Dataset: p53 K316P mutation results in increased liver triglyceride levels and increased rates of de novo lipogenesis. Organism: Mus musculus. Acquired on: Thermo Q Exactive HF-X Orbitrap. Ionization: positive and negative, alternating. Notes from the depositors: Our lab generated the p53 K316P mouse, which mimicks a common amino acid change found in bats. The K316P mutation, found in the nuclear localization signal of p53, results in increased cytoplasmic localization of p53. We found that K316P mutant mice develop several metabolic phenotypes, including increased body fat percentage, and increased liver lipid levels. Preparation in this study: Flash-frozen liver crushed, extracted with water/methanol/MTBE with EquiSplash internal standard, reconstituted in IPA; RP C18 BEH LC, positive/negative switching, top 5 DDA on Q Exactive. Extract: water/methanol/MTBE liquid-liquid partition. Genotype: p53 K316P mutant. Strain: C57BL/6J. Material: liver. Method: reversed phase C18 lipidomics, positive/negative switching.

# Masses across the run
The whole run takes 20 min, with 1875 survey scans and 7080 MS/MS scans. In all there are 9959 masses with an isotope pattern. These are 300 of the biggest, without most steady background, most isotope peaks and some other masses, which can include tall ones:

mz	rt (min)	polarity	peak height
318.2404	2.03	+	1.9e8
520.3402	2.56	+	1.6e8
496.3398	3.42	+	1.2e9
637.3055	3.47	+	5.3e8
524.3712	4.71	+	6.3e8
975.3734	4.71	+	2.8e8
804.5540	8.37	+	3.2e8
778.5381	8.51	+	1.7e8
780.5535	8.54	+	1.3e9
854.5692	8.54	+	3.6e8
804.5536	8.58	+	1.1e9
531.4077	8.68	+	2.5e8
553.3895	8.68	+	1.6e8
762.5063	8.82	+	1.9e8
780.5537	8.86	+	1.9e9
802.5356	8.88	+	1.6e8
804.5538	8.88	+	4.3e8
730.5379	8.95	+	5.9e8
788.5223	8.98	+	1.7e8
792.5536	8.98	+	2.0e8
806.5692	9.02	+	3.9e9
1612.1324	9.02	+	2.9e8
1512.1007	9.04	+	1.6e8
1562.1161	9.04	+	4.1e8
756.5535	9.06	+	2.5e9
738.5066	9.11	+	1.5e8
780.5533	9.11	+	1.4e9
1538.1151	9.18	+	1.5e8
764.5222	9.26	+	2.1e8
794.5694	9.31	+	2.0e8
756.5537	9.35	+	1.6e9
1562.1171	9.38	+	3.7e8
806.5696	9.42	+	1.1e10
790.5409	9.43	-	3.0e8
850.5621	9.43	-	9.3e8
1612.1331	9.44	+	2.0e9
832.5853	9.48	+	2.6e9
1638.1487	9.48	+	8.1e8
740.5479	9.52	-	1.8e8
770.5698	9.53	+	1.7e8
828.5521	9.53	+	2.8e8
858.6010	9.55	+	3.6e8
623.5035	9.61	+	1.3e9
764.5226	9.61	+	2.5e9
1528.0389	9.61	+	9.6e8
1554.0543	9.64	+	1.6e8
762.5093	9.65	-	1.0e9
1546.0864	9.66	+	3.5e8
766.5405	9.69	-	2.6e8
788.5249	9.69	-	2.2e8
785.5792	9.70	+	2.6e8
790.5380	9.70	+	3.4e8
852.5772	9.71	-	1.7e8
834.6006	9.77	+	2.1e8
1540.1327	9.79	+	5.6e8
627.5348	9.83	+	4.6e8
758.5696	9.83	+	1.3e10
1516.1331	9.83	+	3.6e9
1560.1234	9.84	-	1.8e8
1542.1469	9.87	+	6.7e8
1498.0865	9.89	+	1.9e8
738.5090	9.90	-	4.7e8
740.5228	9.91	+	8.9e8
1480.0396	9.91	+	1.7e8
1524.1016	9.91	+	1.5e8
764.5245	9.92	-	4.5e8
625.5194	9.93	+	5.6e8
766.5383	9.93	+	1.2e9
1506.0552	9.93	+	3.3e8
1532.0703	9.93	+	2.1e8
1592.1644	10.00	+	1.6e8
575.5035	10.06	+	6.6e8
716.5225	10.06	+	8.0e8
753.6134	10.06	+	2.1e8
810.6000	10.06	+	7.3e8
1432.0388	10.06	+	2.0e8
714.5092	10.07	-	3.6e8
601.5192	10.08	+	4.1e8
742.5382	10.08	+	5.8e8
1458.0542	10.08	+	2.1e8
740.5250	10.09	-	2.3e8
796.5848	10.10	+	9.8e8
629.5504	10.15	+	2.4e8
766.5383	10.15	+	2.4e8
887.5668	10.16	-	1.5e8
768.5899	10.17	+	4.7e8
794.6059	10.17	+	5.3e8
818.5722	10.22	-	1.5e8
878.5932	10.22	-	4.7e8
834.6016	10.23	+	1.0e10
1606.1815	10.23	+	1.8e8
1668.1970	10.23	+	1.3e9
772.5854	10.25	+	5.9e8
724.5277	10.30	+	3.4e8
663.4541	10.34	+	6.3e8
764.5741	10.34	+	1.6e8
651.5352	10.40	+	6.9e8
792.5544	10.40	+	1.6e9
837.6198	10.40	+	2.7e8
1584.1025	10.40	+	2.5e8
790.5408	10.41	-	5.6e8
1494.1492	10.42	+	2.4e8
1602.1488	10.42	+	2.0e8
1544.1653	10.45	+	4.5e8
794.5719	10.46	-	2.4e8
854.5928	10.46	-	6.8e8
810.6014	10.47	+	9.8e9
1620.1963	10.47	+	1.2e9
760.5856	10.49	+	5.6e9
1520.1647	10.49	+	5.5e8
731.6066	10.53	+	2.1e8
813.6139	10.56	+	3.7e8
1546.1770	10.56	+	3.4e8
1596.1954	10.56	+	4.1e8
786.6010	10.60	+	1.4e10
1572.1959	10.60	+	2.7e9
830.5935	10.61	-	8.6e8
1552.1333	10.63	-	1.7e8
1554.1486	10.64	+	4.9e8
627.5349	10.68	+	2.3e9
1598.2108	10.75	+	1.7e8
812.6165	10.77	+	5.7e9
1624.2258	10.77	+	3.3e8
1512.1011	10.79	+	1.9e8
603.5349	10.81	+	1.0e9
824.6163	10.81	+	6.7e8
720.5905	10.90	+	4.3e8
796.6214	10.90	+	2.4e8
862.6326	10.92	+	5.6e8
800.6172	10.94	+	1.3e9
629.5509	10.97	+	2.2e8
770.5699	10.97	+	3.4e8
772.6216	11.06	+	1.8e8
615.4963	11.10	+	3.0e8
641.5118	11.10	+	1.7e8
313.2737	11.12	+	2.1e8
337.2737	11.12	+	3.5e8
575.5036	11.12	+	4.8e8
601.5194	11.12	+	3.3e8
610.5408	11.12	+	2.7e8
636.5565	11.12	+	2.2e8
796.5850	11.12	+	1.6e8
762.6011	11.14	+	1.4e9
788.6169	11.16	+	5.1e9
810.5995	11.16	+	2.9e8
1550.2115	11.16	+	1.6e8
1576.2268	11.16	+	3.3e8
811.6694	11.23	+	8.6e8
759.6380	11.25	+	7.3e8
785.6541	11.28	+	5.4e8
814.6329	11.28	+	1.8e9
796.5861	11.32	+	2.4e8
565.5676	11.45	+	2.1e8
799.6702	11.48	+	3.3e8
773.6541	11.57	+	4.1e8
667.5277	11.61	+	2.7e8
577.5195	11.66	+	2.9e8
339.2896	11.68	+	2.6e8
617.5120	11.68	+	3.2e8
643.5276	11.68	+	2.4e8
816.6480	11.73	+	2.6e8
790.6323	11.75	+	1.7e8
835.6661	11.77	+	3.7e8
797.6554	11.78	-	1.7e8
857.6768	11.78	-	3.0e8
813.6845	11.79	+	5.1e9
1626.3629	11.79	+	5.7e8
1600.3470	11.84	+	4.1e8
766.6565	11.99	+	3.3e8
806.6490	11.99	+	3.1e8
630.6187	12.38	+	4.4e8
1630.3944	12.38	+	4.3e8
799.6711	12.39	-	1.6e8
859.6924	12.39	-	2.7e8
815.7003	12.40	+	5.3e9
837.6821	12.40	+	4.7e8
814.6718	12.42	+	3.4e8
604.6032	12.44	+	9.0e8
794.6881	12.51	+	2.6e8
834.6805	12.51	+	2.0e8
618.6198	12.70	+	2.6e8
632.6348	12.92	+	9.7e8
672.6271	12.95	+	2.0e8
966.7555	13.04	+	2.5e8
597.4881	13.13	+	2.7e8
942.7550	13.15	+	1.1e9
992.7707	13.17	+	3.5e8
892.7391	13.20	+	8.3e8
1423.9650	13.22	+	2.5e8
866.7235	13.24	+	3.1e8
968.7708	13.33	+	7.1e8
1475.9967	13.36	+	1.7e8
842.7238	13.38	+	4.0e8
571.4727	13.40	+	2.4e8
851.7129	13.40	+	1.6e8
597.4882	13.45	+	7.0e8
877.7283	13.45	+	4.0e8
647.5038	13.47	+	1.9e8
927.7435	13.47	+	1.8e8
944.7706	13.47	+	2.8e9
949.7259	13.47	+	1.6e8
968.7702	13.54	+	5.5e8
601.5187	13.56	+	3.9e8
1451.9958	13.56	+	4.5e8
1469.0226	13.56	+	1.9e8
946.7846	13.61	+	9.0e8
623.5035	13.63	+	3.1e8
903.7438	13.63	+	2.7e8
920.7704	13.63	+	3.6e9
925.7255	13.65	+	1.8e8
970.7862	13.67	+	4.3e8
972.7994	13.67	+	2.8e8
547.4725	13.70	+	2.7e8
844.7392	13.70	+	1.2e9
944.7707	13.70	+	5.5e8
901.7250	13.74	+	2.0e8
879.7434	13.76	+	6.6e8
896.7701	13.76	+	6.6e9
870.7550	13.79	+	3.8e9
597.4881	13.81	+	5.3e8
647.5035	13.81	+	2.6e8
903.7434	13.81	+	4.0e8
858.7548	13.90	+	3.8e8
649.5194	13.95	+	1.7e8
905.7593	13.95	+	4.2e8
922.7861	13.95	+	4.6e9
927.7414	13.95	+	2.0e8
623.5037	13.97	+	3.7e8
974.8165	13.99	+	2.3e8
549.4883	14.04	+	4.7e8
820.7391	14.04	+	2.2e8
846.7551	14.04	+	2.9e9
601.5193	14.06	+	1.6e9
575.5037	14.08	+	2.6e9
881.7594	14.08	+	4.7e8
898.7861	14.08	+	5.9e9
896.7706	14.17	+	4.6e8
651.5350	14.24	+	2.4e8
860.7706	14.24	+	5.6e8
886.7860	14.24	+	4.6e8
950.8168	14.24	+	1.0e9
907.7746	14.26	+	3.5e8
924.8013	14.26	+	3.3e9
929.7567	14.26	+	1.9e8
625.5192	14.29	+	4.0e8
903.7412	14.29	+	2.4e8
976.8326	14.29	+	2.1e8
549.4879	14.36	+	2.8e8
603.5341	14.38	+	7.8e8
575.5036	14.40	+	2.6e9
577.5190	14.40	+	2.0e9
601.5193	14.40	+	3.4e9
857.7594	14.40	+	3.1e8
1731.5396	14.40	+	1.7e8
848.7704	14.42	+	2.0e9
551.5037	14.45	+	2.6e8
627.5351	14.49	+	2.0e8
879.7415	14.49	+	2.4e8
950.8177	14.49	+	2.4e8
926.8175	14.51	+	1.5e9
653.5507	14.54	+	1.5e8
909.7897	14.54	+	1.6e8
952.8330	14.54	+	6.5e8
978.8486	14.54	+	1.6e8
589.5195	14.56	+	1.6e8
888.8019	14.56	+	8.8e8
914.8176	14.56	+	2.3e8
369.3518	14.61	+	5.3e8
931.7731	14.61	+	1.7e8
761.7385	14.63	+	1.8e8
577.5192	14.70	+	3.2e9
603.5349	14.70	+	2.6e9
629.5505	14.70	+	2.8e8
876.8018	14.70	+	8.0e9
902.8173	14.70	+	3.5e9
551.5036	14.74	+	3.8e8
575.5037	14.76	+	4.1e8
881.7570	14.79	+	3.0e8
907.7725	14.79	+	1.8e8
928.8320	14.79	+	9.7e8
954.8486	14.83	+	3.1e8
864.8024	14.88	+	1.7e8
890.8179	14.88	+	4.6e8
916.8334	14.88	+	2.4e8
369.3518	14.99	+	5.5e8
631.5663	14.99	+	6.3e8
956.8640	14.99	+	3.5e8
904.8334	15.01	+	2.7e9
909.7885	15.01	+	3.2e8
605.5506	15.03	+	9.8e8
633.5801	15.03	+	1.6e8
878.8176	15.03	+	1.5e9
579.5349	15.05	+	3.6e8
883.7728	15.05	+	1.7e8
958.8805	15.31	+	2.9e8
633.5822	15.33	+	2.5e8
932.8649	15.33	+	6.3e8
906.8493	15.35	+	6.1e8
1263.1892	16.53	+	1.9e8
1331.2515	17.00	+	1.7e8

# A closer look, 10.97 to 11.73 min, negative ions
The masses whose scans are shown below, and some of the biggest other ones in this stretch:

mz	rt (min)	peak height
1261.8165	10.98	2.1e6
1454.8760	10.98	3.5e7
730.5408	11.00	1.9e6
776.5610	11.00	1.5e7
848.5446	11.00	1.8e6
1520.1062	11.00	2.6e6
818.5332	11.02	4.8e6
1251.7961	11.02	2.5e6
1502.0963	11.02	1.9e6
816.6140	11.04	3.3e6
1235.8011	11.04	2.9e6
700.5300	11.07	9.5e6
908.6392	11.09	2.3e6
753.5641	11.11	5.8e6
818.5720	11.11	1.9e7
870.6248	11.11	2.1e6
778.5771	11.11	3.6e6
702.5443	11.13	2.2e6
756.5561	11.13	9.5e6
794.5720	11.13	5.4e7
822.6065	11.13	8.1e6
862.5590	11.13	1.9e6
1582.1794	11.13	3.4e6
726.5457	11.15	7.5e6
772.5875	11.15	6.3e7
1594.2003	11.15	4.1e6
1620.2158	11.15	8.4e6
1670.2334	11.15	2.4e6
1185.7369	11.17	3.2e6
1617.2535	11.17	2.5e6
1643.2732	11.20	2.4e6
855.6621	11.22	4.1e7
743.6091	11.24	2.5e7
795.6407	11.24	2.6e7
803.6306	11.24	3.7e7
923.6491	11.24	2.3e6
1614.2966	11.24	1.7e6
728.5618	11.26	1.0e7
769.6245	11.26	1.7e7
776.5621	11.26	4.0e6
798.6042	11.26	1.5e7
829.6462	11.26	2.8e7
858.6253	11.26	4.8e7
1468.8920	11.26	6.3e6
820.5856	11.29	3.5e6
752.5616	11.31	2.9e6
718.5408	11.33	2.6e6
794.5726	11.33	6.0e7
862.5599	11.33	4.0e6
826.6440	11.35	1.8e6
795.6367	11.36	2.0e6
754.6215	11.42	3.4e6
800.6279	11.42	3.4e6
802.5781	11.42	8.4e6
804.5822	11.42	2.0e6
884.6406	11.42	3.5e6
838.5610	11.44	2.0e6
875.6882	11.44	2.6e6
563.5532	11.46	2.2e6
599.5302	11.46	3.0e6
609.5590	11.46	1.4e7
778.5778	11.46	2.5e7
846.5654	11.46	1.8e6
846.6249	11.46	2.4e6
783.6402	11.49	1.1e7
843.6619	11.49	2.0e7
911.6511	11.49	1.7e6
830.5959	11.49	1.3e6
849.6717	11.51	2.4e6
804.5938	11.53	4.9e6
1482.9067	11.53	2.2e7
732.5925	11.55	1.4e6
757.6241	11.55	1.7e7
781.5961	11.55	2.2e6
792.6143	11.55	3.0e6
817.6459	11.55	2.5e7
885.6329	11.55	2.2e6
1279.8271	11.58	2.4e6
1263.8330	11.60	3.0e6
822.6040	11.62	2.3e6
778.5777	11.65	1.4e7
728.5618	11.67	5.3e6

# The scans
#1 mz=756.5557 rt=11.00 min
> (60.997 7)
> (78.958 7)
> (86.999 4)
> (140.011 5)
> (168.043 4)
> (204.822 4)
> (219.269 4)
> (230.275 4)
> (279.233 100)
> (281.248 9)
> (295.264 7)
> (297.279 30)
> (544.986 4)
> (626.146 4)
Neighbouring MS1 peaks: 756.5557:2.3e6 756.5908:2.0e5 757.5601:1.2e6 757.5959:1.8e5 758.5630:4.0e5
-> [M-H]- of PE 18:2_19:0, C42H80NO8P (rule-based lipid annotation).
Peak formulas, by exact mass: 279.233 = C18H31O2- | 281.248 = C18H33O2- | 295.264 = C19H35O2-

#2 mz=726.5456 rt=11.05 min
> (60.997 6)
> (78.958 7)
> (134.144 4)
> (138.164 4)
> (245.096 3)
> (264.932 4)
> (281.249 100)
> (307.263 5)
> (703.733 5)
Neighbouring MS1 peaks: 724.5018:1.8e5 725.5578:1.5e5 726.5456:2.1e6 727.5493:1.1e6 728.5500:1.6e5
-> Lipid PE O-36:3 (C41H78NO7P, [M-H]-); chains and positions are not fixed. This scan alone may not settle the call. Estimated probability 0.91.
Peak formulas, by exact mass: 281.249 = C18H33O2-

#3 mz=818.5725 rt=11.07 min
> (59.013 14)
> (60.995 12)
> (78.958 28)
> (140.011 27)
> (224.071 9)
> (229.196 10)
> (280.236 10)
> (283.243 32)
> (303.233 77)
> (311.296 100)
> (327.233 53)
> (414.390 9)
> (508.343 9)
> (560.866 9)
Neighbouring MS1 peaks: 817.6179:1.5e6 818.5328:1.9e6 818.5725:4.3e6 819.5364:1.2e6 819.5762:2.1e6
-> Level 3: PE 20:0_22:6 | C47H82NO8P | [M-H]-.
Peak formulas, by exact mass: 140.011 = C2H7NO4P- | 224.071 = C7H15NO5P- | 303.233 = C20H31O2- | 311.296 = C20H39O2-

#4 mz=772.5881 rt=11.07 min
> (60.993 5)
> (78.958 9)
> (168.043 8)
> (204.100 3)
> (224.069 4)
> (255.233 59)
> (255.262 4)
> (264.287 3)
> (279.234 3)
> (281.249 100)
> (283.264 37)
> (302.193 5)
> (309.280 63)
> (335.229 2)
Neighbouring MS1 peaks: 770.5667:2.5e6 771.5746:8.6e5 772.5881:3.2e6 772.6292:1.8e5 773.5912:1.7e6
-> Ion C43H83NO8P-, likely [M-H]- of C43H84NO8P; structure open. Estimated probability 0.95.
Peak formulas, by exact mass: 60.993 = CHO3- | 255.233 = C16H31O2- | 281.249 = C18H33O2- | 283.264 = C18H35O2- | 302.193 = C22H24N- | 309.280 = C20H37O2-

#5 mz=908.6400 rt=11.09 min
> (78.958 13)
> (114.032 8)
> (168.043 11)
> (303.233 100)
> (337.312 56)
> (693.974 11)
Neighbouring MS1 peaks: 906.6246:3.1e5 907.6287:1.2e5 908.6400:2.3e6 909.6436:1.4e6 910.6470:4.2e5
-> Tentative composition C51H91NO10P-. Estimated probability 0.73. Likely class: Glycerophospholipids.
Peak formulas, by exact mass: 168.043 = C4H11NO4P- | 303.233 = C20H31O2- | 337.312 = C22H41O2-

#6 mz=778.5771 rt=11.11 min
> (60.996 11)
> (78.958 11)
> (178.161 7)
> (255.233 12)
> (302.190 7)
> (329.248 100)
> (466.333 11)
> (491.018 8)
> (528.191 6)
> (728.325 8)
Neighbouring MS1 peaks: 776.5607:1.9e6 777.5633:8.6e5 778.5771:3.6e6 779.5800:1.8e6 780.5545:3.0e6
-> Tentative composition C45H81NO7P-.
Peak formulas, by exact mass: 178.161 = C12H20N- | 302.190 = C15H29NO3P- | 329.248 = C22H33O2- | 466.333 = C23H49NO6P-

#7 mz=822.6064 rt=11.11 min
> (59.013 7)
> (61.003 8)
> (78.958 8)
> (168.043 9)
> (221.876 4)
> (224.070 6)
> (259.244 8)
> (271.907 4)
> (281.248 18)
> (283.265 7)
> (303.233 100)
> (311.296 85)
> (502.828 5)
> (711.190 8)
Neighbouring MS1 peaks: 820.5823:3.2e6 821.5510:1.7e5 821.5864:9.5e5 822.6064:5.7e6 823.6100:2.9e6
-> Tentative composition C47H85NO8P-. Another ion of the same compound would help confirm this. Estimated probability 0.69.
Peak formulas, by exact mass: 168.043 = C4H11NO4P- | 224.070 = C7H15NO5P- | 259.244 = C19H31- | 283.265 = C18H35O2- | 303.233 = C20H31O2- | 311.296 = C20H39O2-

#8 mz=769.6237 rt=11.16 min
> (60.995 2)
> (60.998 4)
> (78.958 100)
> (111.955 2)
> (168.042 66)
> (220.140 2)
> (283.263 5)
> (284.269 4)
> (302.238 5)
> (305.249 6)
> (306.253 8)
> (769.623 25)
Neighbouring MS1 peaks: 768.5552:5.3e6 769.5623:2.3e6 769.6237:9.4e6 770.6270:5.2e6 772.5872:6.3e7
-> Tentative composition C44H86N2O6P-. Another ion of the same compound would help confirm this.

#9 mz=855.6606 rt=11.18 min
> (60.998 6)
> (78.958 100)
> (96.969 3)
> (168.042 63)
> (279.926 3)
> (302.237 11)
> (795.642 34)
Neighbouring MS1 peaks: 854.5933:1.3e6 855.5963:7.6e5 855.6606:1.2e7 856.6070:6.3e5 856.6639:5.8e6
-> Tentative composition C48H92N2O8P-. Another ion of the same compound would help confirm this.

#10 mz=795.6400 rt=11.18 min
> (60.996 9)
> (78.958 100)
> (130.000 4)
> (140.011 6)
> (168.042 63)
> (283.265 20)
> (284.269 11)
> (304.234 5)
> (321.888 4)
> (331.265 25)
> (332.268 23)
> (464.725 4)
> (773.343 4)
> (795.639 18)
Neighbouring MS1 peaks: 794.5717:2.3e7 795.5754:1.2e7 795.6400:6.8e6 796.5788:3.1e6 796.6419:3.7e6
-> Elutes with scan 9, whose fragments include this mass, so it may be a piece formed before the scan. Going by this scan only: Tentative composition C46H88N2O6P-. Another ion of the same compound would help confirm this. The spectrum may be mixed.

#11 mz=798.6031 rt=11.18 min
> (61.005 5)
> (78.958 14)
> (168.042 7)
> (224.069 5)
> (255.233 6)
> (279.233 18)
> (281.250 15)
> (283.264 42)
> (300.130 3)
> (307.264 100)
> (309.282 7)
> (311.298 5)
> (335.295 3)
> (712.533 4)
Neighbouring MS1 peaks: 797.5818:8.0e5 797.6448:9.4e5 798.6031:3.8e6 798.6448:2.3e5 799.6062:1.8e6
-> Ion C45H85NO8P-, likely [M-H]- of C45H86NO8P; structure open. Estimated probability 0.97.
Ranked candidates for C45H86NO8P [M-H]-: CCCCCC=CCC=CCCCCCCCCCC(=O)OC(COC(=O)CCCCCCCCCCCCCCCCC)COP(=O)(O)OCCN(C)C: 18% | CCCCCC=CCC=CCCCCCCCCCC(=O)OCC(COP(=O)(O)OCCN(C)C)OC(=O)CCCCCCCCCCCCCCCCC: 11% | not listed: 71%
Peak formulas, by exact mass: 255.233 = C16H31O2- | 281.250 = C18H33O2- | 283.264 = C18H35O2- | 307.264 = C20H35O2- | 309.282 = C20H37O2- | 311.298 = C20H39O2-

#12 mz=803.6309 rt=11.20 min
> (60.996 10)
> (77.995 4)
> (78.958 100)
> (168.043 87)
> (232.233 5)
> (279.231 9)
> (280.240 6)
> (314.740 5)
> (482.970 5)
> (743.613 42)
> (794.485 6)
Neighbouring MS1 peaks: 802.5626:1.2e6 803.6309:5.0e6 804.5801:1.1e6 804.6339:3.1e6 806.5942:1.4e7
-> [M+HCOO]- of SM 38:1;O2, C43H87N2O6P (rule-based lipid annotation). Only the total of carbons and double bonds is known.
Peak formulas, by exact mass: 168.043 = C8H8O4-• | 279.231 = C13H31N2O4- | 743.613 = C42H84N2O6P- (loss of C2H4O2)

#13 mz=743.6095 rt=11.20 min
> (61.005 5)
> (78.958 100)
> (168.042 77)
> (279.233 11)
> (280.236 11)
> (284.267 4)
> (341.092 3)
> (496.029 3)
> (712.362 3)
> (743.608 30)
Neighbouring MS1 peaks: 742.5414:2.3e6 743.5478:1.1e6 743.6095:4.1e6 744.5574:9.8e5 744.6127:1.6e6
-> Tentative composition C42H84N2O6P-. Another ion of the same compound would help confirm this.

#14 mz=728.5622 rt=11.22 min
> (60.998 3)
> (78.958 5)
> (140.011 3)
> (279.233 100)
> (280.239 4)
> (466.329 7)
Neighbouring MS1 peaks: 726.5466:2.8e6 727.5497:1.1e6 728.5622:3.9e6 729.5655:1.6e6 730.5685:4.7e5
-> Tentative composition C41H79NO7P-. Estimated probability 0.84. Likely class: Glycerophospholipids. This scan alone may not settle the call.
Peak formulas, by exact mass: 279.233 = C18H31O2-

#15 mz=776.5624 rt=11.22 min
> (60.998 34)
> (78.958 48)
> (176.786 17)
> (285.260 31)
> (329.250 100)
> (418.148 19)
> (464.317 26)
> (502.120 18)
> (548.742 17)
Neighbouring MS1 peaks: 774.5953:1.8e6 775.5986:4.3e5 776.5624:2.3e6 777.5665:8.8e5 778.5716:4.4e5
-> Ion C45H79NO7P-, likely [M-H]- of C45H80NO7P; structure open. Estimated probability 0.93. Likely class: Glycerophospholipids. This scan alone may not settle the call.
Peak formulas, by exact mass: 285.260 = C21H33- | 329.250 = C22H33O2- | 464.317 = C23H47NO6P-

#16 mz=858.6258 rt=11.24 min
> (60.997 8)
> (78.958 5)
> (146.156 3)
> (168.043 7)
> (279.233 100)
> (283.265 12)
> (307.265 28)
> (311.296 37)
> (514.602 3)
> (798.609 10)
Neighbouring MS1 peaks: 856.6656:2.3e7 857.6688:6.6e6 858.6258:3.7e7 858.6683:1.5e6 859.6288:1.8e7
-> The fragments point to phosphatidylcholine: PC 18:2_20:0, C46H88NO8P, [M+HCOO]-. Chain lengths come from the fragments; sn-positions and double-bond positions are open.
Peak formulas, by exact mass: 168.043 = C4H11NO4P- | 279.233 = C18H31O2- | 283.265 = C18H35O2- | 307.265 = C20H35O2- | 311.296 = C20H39O2-

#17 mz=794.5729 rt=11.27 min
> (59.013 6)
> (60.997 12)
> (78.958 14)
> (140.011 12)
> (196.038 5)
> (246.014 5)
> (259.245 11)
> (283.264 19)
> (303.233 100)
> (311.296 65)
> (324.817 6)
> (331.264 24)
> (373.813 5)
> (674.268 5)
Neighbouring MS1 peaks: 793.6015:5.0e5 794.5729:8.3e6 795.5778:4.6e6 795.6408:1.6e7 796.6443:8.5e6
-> PE 20:0_20:4, C45H82NO8P, [M-H]-; phosphatidylethanolamine by its class-specific fragments.
Peak formulas, by exact mass: 196.038 = C5H11NO5P- | 259.245 = C19H31- | 303.233 = C20H31O2- | 311.296 = C20H39O2- | 331.264 = C22H35O2-

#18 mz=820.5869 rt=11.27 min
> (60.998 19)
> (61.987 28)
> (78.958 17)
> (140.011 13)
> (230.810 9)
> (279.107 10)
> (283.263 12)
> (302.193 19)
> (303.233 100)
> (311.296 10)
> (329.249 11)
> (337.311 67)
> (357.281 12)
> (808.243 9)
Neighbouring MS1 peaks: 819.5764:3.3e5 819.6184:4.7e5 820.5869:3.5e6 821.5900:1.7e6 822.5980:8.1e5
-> Comes out with scan 11, and together they fit one molecule, C45H86NO8P, as [M-H]- there and [M+Na-2H]- here. Going by this scan only: Level 3: PE 20:4_22:1 | C47H84NO8P | [M-H]-. Chain lengths come from the fragments; sn-positions and double-bond positions are open.
Peak formulas, by exact mass: 140.011 = C6H4O4-• | 279.107 = C21H13N-• | 302.193 = C22H24N- | 303.233 = C20H31O2- | 311.296 = C20H39O2- | 329.249 = C22H33O2- | 337.311 = C22H41O2- | 357.281 = C24H37O2-

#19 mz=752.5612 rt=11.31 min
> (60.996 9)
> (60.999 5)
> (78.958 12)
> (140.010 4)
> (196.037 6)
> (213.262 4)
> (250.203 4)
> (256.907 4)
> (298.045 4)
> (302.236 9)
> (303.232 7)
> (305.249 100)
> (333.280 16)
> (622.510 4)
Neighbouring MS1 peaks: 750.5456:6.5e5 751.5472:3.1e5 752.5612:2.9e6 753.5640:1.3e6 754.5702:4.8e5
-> Ion C43H79NO7P-, likely [M-H]- of C43H80NO7P; structure open. Estimated probability 0.88. Likely class: Glycerophospholipids.
Peak formulas, by exact mass: 250.203 = C12H28NO4- | 302.236 = C16H32NO4- | 305.249 = C20H33O2- | 333.280 = C22H37O2-

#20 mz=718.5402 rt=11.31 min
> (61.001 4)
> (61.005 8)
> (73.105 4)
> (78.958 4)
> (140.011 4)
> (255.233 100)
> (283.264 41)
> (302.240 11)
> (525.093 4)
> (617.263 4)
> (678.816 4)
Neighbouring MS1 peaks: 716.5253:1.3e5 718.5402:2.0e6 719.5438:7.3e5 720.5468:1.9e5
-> Lipid PE 34:0 (C39H78NO8P, [M-H]-); chains and positions are not fixed. Estimated probability 0.97.
Peak formulas, by exact mass: 255.233 = C16H31O2- | 283.264 = C18H35O2-

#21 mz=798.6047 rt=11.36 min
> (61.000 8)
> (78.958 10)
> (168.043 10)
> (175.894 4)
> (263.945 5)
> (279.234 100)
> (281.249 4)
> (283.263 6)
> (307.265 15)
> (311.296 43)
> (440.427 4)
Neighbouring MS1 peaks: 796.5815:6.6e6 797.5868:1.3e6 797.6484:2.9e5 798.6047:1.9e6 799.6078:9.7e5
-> Tentative composition C45H85NO8P-. Another ion of the same compound would help confirm this. Estimated probability 0.74.
Peak formulas, by exact mass: 279.234 = C18H31O2- | 281.249 = C18H33O2- | 307.265 = C20H35O2- | 311.296 = C20H39O2- | 440.427 = C31H54N-

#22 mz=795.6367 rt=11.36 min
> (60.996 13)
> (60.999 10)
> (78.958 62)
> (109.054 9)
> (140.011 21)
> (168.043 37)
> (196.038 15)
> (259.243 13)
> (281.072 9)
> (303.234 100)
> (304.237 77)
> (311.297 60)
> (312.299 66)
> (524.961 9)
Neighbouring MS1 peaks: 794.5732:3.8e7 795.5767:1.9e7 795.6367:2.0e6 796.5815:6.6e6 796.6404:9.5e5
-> Tentative composition C46H88N2O6P-. This scan alone may not settle the call. The spectrum may be mixed.

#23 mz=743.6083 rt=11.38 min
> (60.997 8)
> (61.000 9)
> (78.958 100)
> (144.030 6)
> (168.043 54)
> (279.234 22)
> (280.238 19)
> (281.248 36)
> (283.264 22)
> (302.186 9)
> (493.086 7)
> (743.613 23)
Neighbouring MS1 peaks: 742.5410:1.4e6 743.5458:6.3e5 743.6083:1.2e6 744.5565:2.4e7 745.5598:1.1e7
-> Tentative composition C42H84N2O6P-. Another ion of the same compound would help confirm this.

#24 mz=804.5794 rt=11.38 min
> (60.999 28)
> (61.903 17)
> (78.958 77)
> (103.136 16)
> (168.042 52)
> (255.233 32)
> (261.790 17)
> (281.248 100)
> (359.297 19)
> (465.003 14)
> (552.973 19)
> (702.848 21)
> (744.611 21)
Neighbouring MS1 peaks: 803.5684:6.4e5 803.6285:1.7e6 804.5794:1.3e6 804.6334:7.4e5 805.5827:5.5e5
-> A weak lead: PC 34:1, C42H82NO8P, [M+HCOO]-.

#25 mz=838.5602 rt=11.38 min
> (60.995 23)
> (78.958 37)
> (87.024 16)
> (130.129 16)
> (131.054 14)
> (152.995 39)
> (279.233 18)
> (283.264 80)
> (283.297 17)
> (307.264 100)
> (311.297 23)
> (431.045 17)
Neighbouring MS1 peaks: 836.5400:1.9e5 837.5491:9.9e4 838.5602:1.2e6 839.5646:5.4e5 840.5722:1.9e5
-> Ion formula C44H82NNaO10P-; adduct and structure open. Estimated probability 0.92. Likely class: Glycerophospholipids. Another ion of the same compound would help confirm this.
Peak formulas, by exact mass: 152.995 = CH7NaO5P- | 279.233 = C18H31O2- | 283.264 = C18H35O2- | 307.264 = C18H36NaO2- | 311.297 = C20H39O2-

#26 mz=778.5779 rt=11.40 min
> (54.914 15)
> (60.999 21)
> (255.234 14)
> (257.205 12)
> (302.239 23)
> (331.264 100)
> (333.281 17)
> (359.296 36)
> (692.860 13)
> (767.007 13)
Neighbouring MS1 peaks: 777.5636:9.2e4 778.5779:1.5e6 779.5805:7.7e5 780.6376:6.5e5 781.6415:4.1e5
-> A weak lead: PE O-40:5, C45H82NO7P, [M-H]-. Estimated probability 0.56.
Peak formulas, by exact mass: 255.234 = C16H31O2- | 331.264 = C22H35O2- | 333.281 = C22H37O2- | 359.296 = C24H39O2-

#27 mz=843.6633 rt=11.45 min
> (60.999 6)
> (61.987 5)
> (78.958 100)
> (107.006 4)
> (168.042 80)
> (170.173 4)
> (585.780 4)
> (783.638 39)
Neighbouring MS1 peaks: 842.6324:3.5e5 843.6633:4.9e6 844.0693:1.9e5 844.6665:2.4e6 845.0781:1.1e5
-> Lipid: SM 41:2;O2 (C46H91N2O6P, [M+HCOO]-). Only the total of carbons and double bonds is known.
Peak formulas, by exact mass: 783.638 = C45H88N2O6P- (loss of C2H4O2)

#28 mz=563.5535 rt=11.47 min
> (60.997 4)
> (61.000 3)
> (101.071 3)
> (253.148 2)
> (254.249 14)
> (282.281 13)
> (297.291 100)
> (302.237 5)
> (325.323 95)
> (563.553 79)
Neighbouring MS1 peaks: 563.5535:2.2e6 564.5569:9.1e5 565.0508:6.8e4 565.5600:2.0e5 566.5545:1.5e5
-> Ion C36H71N2O2-, likely [M-H]- of C36H72N2O2; structure open. Estimated probability 0.97.
Ranked candidates for C36H72N2O2 [M-H]-: N-[2-(hexadecanoylamino)ethyl]octadecanamide, CCCCCCCCCCCCCCCCCC(=O)NCCNC(=O)CCCCCCCCCCCCCCC: 46% | not listed: 54%
Peak formulas, by exact mass: 254.249 = C16H32NO- | 282.281 = C18H36NO- | 297.291 = C18H37N2O- | 325.323 = C20H41N2O- | 563.553 = precursor

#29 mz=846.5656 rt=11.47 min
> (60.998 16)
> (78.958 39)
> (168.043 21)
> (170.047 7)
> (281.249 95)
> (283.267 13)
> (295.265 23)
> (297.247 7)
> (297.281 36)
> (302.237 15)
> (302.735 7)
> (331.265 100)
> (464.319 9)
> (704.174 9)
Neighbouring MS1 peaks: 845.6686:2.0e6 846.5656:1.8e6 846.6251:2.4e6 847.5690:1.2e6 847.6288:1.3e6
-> Appears at about the same time as scan 26, and together they fit one molecule, C45H82NO7P, as [M-H]- there and [M-H+HCOONa]- here. Lipid PE O-40:5 (C45H82NO7P, [M-H+HCOONa]-); chains and positions are not fixed. Another ion of the same compound would help confirm this. Estimated probability 0.91.
Peak formulas, by exact mass: 281.249 = C18H33O2- | 295.265 = C19H35O2- | 297.281 = C19H37O2- | 331.265 = C22H35O2- | 464.319 = C30H42NO3-

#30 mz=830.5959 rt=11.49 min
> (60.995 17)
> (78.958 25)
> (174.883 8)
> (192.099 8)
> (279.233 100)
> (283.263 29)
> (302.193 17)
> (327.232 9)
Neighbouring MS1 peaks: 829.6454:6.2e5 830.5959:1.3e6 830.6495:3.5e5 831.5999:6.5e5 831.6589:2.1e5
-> Ion C45H85NO10P-, likely [M+HCOO]- of C44H84NO8P; structure open. This scan alone may not settle the call. Estimated probability 0.92.
Peak formulas, by exact mass: 279.233 = C18H31O2- | 302.193 = C22H24N- | 327.232 = C15H36O5P-

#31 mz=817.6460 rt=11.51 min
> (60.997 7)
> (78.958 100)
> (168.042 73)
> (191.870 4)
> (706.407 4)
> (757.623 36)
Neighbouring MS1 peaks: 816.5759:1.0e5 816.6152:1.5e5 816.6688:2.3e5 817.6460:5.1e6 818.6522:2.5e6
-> Fragments are those of a sphingomyelin. Mass fits SM 39:1;O2, C44H89N2O6P, as [M+HCOO]-.
Peak formulas, by exact mass: 757.623 = C43H86N2O6P- (loss of C2H4O2)

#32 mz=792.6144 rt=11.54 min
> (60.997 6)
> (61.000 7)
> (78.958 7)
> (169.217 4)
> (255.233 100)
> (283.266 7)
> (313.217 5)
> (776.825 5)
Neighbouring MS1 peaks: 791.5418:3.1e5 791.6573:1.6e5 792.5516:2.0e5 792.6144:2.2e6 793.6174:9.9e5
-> A weak lead: PE O-36:0, C41H84NO7P, [M+CH3COO]-. Another ion of the same compound would help confirm this. Estimated probability 0.51.
Peak formulas, by exact mass: 255.233 = C16H31O2- | 283.266 = C18H35O2-

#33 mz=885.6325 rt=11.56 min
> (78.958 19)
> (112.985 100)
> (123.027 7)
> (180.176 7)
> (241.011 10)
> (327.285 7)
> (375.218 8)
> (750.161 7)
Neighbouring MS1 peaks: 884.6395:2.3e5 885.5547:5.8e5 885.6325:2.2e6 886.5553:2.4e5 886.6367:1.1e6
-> Elutes with scan 31, and together they fit one molecule, C44H89N2O6P, as [M+HCOO]- there and [M+HCOO+HCOONa]- here. That would make the ion C46H91N2NaO10P-.

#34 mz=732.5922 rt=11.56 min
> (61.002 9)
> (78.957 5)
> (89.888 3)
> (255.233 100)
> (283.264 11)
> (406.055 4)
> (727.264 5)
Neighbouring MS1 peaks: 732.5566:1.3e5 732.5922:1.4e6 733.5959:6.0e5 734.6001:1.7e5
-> Comes out with scan 32, and the two masses fit one molecule, C41H84NO7P, as [M+CH3COO]- there and [M-H]- here. The ion is then C41H83NO7P-.
Peak formulas, by exact mass: 255.233 = C16H31O2-

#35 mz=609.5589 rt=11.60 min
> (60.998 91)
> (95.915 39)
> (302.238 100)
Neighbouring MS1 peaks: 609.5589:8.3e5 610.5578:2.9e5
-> Comes out with scan 28, and together they fit one molecule, C36H72N2O2, as [M-H]- there and [M+HCOO]- here. That would make the ion C37H73N2O4-.

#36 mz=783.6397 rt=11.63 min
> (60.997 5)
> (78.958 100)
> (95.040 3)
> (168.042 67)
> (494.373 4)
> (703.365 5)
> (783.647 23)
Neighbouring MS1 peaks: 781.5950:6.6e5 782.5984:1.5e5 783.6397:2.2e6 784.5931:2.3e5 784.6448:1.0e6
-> Comes out with scan 27, which has this ion among its fragments, so it may be a piece formed before the scan. From this scan alone: Tentative composition C45H88N2O6P-.

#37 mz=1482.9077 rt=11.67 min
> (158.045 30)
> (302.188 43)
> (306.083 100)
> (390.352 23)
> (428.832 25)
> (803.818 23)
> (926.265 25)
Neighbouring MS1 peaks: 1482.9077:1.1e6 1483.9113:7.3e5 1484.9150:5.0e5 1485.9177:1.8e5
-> [M-H]- of C73H133N3O27; a weak lead is CCCCCCCCCCCCCC=CC(O)C(COC1OC(CO)C(OC2OC(CO)C(OC3OC(CO)C(O)C(O)C3NC(C)=O)C(OC3(C(=O)O)CC(O)C(NC(=O)CO)C(C(O)C(O)CO)O3)C2O)C(O)C1O)NC(=O)CCCCCCCCCCCCCCCCCCCCCCC or something close to it. This scan alone may not settle the call. Estimated probability 0.51.
Ranked candidates for C73H133N3O27 [M-H]-: CCCCCCCCCCCCCC=CC(O)C(COC1OC(CO)C(OC2OC(CO)C(OC3OC(CO)C(O)C(O)C3NC(C)=O)C(OC3(C(=O)O)CC(O)C(NC(=O)CO)C(C(O)C(O)CO)O3)C2O)C(O)C1O)NC(=O)CCCCCCCCCCCCCCCCCCCCCCC: 14% | not listed: 86%
Peak formulas, by exact mass: 302.188 = C17H24N3O2- | 306.083 = C11H16NO9-

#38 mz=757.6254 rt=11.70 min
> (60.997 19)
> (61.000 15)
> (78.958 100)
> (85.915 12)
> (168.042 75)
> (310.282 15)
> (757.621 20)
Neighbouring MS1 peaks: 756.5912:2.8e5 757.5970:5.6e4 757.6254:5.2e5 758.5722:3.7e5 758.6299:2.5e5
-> Elutes with scan 31, which has this ion among its fragments, so it may be a piece broken off in the ion source. From this scan alone: Tentative composition C43H86N2O6P-.

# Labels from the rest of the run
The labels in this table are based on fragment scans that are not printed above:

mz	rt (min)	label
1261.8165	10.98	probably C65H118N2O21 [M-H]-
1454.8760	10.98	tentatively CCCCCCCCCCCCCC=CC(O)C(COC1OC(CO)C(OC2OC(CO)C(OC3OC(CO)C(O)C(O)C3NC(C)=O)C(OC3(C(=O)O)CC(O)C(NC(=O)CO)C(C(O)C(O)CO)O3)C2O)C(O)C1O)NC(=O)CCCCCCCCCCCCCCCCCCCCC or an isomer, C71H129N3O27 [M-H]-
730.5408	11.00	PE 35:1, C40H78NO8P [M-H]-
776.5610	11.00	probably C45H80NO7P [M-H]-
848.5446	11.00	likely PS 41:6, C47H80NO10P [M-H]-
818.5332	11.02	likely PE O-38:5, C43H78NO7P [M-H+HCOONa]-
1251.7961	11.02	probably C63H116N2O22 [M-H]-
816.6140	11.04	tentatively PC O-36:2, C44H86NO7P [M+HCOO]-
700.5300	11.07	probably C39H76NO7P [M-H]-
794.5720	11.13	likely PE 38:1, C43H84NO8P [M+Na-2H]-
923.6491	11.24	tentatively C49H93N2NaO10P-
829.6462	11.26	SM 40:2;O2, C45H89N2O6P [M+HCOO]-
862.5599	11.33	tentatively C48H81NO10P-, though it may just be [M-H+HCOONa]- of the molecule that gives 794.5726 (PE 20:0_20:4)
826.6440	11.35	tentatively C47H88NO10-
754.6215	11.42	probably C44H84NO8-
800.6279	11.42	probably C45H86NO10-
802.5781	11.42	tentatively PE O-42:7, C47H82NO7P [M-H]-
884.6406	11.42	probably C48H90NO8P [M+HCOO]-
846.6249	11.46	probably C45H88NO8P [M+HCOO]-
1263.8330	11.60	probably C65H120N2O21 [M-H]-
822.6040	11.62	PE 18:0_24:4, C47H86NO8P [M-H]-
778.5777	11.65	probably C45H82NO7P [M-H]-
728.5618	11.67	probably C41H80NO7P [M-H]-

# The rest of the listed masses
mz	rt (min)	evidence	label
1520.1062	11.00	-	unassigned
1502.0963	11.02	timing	probably [2M-H]- of the molecule that gives 818.5332 (likely PE O-38:5)
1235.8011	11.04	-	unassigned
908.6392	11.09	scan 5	tentatively C51H91NO10P-
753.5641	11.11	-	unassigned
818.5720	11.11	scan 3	PE 20:0_22:6, C47H82NO8P [M-H]-
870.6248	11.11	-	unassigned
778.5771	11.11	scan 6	tentatively C45H81NO7P-
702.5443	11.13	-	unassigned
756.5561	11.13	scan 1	PE 18:2_19:0, C42H80NO8P [M-H]-
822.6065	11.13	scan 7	tentatively C47H85NO8P-
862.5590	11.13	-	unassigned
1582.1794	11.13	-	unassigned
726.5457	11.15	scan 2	likely PE O-36:3, C41H78NO7P [M-H]-
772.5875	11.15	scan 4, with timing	probably [M-H]- of the molecule that gives 794.5720 (likely PE 38:1)
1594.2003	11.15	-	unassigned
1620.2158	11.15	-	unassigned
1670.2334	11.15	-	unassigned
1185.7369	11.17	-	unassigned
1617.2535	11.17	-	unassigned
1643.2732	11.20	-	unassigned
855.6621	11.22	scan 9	tentatively C48H92N2O8P-
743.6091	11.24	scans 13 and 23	tentatively C42H84N2O6P-
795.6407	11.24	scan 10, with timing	C46H88N2O6P-, probably an in-source fragment of the molecule that gives 855.6621 (tentatively C48H92N2O8P-)
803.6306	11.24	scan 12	SM 38:1;O2, C43H87N2O6P [M+HCOO]-
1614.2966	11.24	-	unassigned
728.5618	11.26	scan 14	tentatively C41H79NO7P-
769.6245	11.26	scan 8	tentatively C44H86N2O6P-
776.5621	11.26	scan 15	probably C45H80NO7P [M-H]-
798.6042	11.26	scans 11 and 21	probably C45H86NO8P [M-H]-
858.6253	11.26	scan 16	PC 18:2_20:0, C46H88NO8P [M+HCOO]-
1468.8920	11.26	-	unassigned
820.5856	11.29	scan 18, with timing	PE 20:4_22:1, C47H84NO8P [M-H]-, though it may just be [M+Na-2H]- of the molecule that gives 798.6042 (C45H86NO8P)
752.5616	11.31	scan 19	probably C43H80NO7P [M-H]-
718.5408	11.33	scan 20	PE 34:0, C39H78NO8P [M-H]-
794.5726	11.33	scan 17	PE 20:0_20:4, C45H82NO8P [M-H]-
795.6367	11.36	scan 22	tentatively C46H88N2O6P- (the spectrum may be mixed)
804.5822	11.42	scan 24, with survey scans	probably an isotope peak of 802.5781, and not the ion that its scan alone suggests
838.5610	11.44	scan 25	probably C44H82NNaO10P-
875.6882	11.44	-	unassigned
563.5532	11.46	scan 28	probably C36H72N2O2 [M-H]-
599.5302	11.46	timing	probably [M+Cl]- of the molecule that gives 563.5532 (C36H72N2O2)
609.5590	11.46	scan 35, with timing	probably [M+HCOO]- of the molecule that gives 563.5532 (C36H72N2O2)
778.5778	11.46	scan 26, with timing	probably [M-H]- of the molecule that gives 846.5654 (likely PE O-40:5)
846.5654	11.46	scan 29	likely PE O-40:5, C45H82NO7P [M-H+HCOONa]-
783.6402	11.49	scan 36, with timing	C45H88N2O6P-, probably an in-source fragment of the molecule that gives 843.6619 (SM 41:2;O2)
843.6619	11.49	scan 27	SM 41:2;O2, C46H91N2O6P [M+HCOO]-
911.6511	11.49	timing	probably [M+HCOO+HCOONa]- of the molecule that gives 843.6619 (SM 41:2;O2)
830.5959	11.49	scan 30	probably C44H84NO8P [M+HCOO]-
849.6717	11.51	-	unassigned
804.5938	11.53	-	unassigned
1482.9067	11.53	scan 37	tentatively CCCCCCCCCCCCCC=CC(O)C(COC1OC(CO)C(OC2OC(CO)C(OC3OC(CO)C(O)C(O)C3NC(C)=O)C(OC3(C(=O)O)CC(O)C(NC(=O)CO)C(C(O)C(O)CO)O3)C2O)C(O)C1O)NC(=O)CCCCCCCCCCCCCCCCCCCCCCC or an isomer, C73H133N3O27 [M-H]-
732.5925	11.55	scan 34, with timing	probably [M-H]- of the molecule that gives 792.6143 (tentatively PE O-36:0)
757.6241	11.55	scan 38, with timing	C43H86N2O6P-, probably an in-source fragment of the molecule that gives 817.6459 (SM 39:1;O2)
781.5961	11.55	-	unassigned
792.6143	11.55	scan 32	tentatively PE O-36:0, C41H84NO7P [M+CH3COO]-
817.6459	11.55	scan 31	SM 39:1;O2, C44H89N2O6P [M+HCOO]-
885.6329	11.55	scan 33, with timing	probably [M+HCOO+HCOONa]- of the molecule that gives 817.6459 (SM 39:1;O2)
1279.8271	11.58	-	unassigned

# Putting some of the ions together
- At 11.02 min, 2 masses probably come from one molecule, likely PE O-38:5 (C43H78NO7P): 818.5332 [M-H+HCOONa]- and 1502.0963 [2M-H]-.
- At 11.13 min, 2 masses probably come from one molecule, likely PE 38:1 (C43H84NO8P): 794.5720 [M+Na-2H]- and 772.5875 [M-H]-.
- At 11.46 min, 2 masses probably come from one molecule, likely PE O-40:5 (C45H82NO7P): 846.5654 [M-H+HCOONa]- and 778.5778 [M-H]-.
- At 11.46 min, 3 masses probably come from one molecule, C36H72N2O2: 563.5532 [M-H]-, 609.5590 [M+HCOO]- and 599.5302 [M+Cl]-.
- At 11.49 min, 3 masses probably come from one molecule, SM 41:2;O2 (C46H91N2O6P): 843.6619 [M+HCOO]-, 911.6511 [M+HCOO+HCOONa]- and 783.6402 fragment.
- At 11.55 min, 3 masses probably come from one molecule, SM 39:1;O2 (C44H89N2O6P): 817.6459 [M+HCOO]-, 885.6329 [M+HCOO+HCOONa]- and 757.6241 fragment.
- At 11.55 min, 2 masses probably come from one molecule, tentatively PE O-36:0 (C41H84NO7P): 792.6143 [M+CH3COO]- and 732.5925 [M-H]-.